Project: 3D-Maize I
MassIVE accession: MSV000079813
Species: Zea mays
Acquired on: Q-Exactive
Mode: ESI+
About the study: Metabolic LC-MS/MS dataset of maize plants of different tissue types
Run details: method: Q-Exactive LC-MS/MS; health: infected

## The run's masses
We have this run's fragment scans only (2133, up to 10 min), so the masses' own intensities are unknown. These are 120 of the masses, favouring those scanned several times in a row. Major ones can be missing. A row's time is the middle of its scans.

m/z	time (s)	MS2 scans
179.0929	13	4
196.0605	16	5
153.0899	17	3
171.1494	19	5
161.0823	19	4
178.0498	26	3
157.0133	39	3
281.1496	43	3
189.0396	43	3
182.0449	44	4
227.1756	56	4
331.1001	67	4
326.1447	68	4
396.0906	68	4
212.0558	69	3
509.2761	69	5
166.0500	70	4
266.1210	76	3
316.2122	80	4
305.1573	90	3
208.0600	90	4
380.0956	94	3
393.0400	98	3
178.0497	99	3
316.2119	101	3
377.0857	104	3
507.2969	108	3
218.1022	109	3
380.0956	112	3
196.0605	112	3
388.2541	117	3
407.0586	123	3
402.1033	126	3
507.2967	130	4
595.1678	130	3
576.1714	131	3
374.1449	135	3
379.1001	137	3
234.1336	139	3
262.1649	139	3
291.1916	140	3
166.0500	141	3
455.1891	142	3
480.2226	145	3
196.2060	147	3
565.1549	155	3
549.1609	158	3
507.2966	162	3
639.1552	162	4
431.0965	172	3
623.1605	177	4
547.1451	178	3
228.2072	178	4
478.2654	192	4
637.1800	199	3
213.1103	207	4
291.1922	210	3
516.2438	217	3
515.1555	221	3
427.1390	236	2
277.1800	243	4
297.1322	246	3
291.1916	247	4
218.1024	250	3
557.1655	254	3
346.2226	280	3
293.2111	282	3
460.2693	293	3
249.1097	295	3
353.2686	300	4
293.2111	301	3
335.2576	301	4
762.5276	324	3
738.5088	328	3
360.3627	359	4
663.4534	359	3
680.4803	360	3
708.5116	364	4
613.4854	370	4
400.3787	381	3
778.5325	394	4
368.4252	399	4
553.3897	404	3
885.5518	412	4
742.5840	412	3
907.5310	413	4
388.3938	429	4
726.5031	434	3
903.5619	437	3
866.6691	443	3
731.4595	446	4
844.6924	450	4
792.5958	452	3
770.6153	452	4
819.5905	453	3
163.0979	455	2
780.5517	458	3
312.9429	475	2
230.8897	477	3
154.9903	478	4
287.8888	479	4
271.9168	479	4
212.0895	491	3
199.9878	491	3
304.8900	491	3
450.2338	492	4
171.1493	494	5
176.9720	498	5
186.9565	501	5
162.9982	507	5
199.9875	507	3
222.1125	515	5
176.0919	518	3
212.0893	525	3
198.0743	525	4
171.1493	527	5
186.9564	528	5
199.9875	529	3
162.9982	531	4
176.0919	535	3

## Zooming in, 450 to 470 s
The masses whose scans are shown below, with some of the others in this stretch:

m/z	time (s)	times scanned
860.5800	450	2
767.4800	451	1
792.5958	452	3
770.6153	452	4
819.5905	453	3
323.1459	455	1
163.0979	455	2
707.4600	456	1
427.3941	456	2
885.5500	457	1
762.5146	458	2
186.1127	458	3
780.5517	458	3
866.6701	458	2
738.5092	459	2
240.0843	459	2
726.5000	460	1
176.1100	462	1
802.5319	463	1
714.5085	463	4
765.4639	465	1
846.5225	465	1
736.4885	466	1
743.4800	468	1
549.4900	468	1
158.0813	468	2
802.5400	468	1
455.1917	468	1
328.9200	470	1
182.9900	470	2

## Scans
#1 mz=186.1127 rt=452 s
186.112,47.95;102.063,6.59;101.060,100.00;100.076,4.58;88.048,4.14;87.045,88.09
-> The ion is C9H16NO3+. (p = 0.99).
Assigned peaks:
m/z 186.112 C9H16NO3+ precursor
m/z 101.060 C5H9O2+ loss of C4H7NO
m/z 100.076 C5H10NO+ loss of C4H6O2
m/z 87.045 C4H7O2+ loss of C5H9NO

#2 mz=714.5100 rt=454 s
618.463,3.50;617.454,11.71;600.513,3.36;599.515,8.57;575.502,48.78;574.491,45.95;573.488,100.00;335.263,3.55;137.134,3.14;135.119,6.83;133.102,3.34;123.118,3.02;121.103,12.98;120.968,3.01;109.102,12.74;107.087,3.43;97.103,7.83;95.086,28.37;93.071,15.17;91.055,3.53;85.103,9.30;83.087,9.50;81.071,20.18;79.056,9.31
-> PE 34:3, C39H72NO8P, [M+H]+; phosphatidylethanolamine by its class-specific fragments.
Assigned peaks:
m/z 617.454 C34H66O7P+ loss of C5H7NO
m/z 599.515 C36H72O4P+
m/z 575.502 C37H67O4+
m/z 573.488 C37H65O4+
m/z 109.102 C8H13+
m/z 95.086 C7H11+
m/z 81.071 C6H9+

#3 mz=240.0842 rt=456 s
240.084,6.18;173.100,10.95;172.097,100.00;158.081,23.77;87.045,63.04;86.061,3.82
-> C9H15NNaO5+; most likely C9H15NO5 as [M+Na]+. No structure assigned. This ion alone may not settle the call. (p = 0.92).
Assigned peaks:
m/z 240.084 C9H15NNaO5+ precursor
m/z 172.097 C8H14NO3+ loss of CHNaO2
m/z 158.081 C7H12NO3+ loss of C2H3NaO2
m/z 87.045 C4H7O2+

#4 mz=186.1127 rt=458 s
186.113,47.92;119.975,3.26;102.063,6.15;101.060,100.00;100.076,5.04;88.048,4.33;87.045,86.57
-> The ion is C9H16NO3+. (p = 0.99).
Assigned peaks:
m/z 186.113 C9H16NO3+ precursor
m/z 101.060 C5H9O2+ loss of C4H7NO
m/z 100.076 C5H10NO+ loss of C4H6O2
m/z 87.045 C4H7O2+ loss of C5H9NO

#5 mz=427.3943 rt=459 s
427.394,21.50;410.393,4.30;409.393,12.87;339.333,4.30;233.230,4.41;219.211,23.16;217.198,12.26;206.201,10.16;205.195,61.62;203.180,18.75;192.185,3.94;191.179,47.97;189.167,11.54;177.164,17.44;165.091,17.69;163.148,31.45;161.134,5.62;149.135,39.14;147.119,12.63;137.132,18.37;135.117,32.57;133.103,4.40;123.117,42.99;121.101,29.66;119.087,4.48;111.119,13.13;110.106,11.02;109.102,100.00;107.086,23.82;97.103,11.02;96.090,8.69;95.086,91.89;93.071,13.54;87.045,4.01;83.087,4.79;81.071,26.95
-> C30H51O+; most likely C30H50O as [M+H]+. No structure assigned. (p = 0.94).
Ranked candidates for C30H50O [M+H]+:
Friedelin, CC1C(=O)CCC2C1(C)CCC1C2(C)CCC2(C)C3CC(C)(C)CCC3(C)CCC12C 0.48
Germanicol, CC1(C)C=C2C3CCC4C5(C)CCC(O)C(C)(C)C5CCC4(C)C3(C)CCC2(C)CC1 0.08
CC1C(=O)CCC2C1(C)CCC1(C)C3(C)CCC4(C)CCC(C)(C)CC4C3CCC21C 0.05
CC1CC(C)(C)CC2C1CCC1(C)C3CCC4(C)C(C)C(=O)CCC4C3(C)CCC21C 0.03
something else 0.36
Assigned peaks:
m/z 427.394 C30H51O+ precursor
m/z 219.211 C16H27+
m/z 205.195 C15H25+
m/z 203.180 C15H23+
m/z 191.179 C14H23+
m/z 177.164 C13H21+
m/z 163.148 C12H19+
m/z 161.134 C12H17+
m/z 137.132 C10H17+
m/z 135.117 C10H15+
m/z 123.117 C9H15+
m/z 121.101 C9H13+
m/z 109.102 C8H13+
m/z 107.086 C8H11+
m/z 95.086 C7H11+
m/z 81.071 C6H9+

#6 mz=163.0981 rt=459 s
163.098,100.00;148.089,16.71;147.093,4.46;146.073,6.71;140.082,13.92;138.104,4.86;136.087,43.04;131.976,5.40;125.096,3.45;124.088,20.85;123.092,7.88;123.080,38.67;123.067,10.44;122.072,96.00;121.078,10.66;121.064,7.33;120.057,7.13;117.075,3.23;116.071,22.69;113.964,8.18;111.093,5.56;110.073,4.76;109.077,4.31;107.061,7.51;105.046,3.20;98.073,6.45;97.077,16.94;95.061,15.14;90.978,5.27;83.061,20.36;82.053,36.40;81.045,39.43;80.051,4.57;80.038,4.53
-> The ion is C8H11N4+. (p = 1.00).
Assigned peaks:
m/z 163.098 C8H11N4+ precursor
m/z 136.087 C7H10N3+ loss of HCN
m/z 124.088 C6H10N3+ loss of C2HN
m/z 123.092 C7H11N2+ loss of CN2
m/z 123.080 C6H9N3+•
m/z 123.067 C5H7N4+ loss of C3H4
m/z 122.072 C6H8N3+ loss of C2H3N
m/z 109.077 C6H9N2+ loss of C2H2N2
m/z 107.061 C6H7N2+ loss of C2H4N2
m/z 97.077 C5H9N2+ loss of C3H2N2
m/z 95.061 C5H7N2+ loss of C3H4N2
m/z 83.061 C4H7N2+ loss of C4H4N2
m/z 81.045 C4H5N2+ loss of C4H6N2

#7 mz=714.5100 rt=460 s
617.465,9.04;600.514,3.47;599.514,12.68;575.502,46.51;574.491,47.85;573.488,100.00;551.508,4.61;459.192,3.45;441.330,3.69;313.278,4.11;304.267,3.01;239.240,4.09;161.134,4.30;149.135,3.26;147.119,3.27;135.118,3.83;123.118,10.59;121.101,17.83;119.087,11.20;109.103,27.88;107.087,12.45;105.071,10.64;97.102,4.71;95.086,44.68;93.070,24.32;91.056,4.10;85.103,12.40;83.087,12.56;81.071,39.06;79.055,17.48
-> PE 34:3, C39H72NO8P, [M+H]+; phosphatidylethanolamine by its class-specific fragments.
Assigned peaks:
m/z 573.488 C37H65O4+
m/z 121.101 C9H13+
m/z 95.086 C7H11+
m/z 93.070 C7H9+
m/z 79.055 C6H7+

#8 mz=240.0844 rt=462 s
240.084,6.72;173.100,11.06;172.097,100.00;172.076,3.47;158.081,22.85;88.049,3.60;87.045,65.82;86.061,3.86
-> C9H15NNaO5+; most likely C9H15NO5 as [M+Na]+. No structure assigned. (p = 0.91). Class: Carboxylic acids and derivatives. This ion alone may not settle the call.
Assigned peaks:
m/z 240.084 C9H15NNaO5+ precursor
m/z 172.097 C8H14NO3+ loss of CHNaO2
m/z 158.081 C7H12NO3+ loss of C2H3NaO2
m/z 87.045 C4H7O2+

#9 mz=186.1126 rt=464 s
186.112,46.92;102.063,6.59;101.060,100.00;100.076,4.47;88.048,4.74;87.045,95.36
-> The ion is C9H16NO3+. (p = 0.99).
Assigned peaks:
m/z 186.112 C9H16NO3+ precursor
m/z 101.060 C5H9O2+ loss of C4H7NO
m/z 100.076 C5H10NO+ loss of C4H6O2
m/z 87.045 C4H7O2+ loss of C5H9NO

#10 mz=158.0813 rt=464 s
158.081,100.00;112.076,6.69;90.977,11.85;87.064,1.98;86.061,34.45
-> The ion is C7H12NO3+. (p = 1.00).
Assigned peaks:
m/z 158.081 C7H12NO3+ precursor
m/z 112.076 C6H10NO+ loss of CH2O2
m/z 86.061 C4H8NO+ loss of C3H4O2

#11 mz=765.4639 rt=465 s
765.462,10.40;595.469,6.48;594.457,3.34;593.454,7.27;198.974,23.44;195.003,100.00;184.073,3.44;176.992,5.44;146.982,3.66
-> No confident formula. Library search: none. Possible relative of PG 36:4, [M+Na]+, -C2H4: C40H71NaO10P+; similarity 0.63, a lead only.

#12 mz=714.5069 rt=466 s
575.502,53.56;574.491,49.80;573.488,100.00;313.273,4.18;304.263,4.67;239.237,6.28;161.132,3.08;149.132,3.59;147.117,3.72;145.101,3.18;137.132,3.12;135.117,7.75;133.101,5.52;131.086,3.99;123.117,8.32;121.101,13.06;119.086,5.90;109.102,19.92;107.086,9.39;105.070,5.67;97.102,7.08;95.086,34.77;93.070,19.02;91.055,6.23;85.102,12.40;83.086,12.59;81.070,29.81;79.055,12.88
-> PE 34:3, C39H72NO8P, [M+H]+; phosphatidylethanolamine by its class-specific fragments.
Assigned peaks:
m/z 575.502 C37H67O4+
m/z 573.488 C37H65O4+
m/z 313.273 C19H37O3+
m/z 304.263 C20H34NO+
m/z 239.237 C16H31O+
m/z 135.117 C10H15+
m/z 133.101 C10H13+
m/z 123.117 C9H15+
m/z 121.101 C9H13+
m/z 119.086 C9H11+
m/z 109.102 C8H13+
m/z 107.086 C8H11+
m/z 105.070 C8H9+
m/z 97.102 C7H13+
m/z 95.086 C7H11+
m/z 93.070 C7H9+
m/z 91.055 C7H7+
m/z 85.102 C6H13+
m/z 83.086 C6H11+
m/z 81.070 C6H9+
m/z 79.055 C6H7+

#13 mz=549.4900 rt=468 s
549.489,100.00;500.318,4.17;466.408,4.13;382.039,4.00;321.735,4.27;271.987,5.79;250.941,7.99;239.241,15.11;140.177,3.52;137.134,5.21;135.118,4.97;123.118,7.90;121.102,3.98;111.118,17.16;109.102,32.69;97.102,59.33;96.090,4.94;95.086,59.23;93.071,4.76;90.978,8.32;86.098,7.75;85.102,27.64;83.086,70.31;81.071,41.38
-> Low-mass fragments fit 121.102 C9H13+, 109.102 C8H13+, 97.102 C7H13+, 95.086 C7H11+, 85.102 C6H13+, 83.086 C6H11+, 81.071 C6H9+. No confident formula. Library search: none.

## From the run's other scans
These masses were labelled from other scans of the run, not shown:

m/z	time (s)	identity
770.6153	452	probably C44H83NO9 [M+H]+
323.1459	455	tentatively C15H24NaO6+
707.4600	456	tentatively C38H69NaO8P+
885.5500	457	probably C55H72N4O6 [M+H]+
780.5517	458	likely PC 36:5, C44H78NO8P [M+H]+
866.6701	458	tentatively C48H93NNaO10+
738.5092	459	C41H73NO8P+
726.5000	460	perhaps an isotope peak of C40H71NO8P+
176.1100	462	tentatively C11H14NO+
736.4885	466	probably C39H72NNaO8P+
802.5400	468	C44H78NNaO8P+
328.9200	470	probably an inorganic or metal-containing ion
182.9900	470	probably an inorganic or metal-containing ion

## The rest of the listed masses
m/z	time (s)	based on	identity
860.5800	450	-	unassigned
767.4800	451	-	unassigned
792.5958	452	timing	probably [M+Na]+ of the molecule that gives 770.6153 (C44H83NO9)
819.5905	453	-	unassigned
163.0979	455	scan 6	C8H11N4+
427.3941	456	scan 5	probably C30H50O [M+H]+
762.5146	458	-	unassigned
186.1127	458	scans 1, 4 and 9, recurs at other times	C9H16NO3+ (perhaps background, or a peak's tail)
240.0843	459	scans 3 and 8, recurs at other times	probably C9H15NO5 [M+Na]+ (perhaps background, or a peak's tail)
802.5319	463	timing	probably [M+Na]+ of the molecule that gives 780.5517 (likely PC 36:5)
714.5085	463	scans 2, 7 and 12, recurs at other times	PE 34:3, C39H72NO8P [M+H]+ (perhaps background, or a peak's tail)
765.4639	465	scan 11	unassigned
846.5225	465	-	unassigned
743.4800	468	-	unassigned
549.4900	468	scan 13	unassigned
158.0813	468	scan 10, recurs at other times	C7H12NO3+ (perhaps background, or a peak's tail)
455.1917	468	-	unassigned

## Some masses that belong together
- At 452 s, 2 masses probably come from one molecule, C44H83NO9: 770.6153 [M+H]+ and 792.5958 [M+Na]+.
- At 458 s, 2 masses probably come from one molecule, likely PC 36:5 (C44H78NO8P): 780.5517 [M+H]+ and 802.5319 [M+Na]+.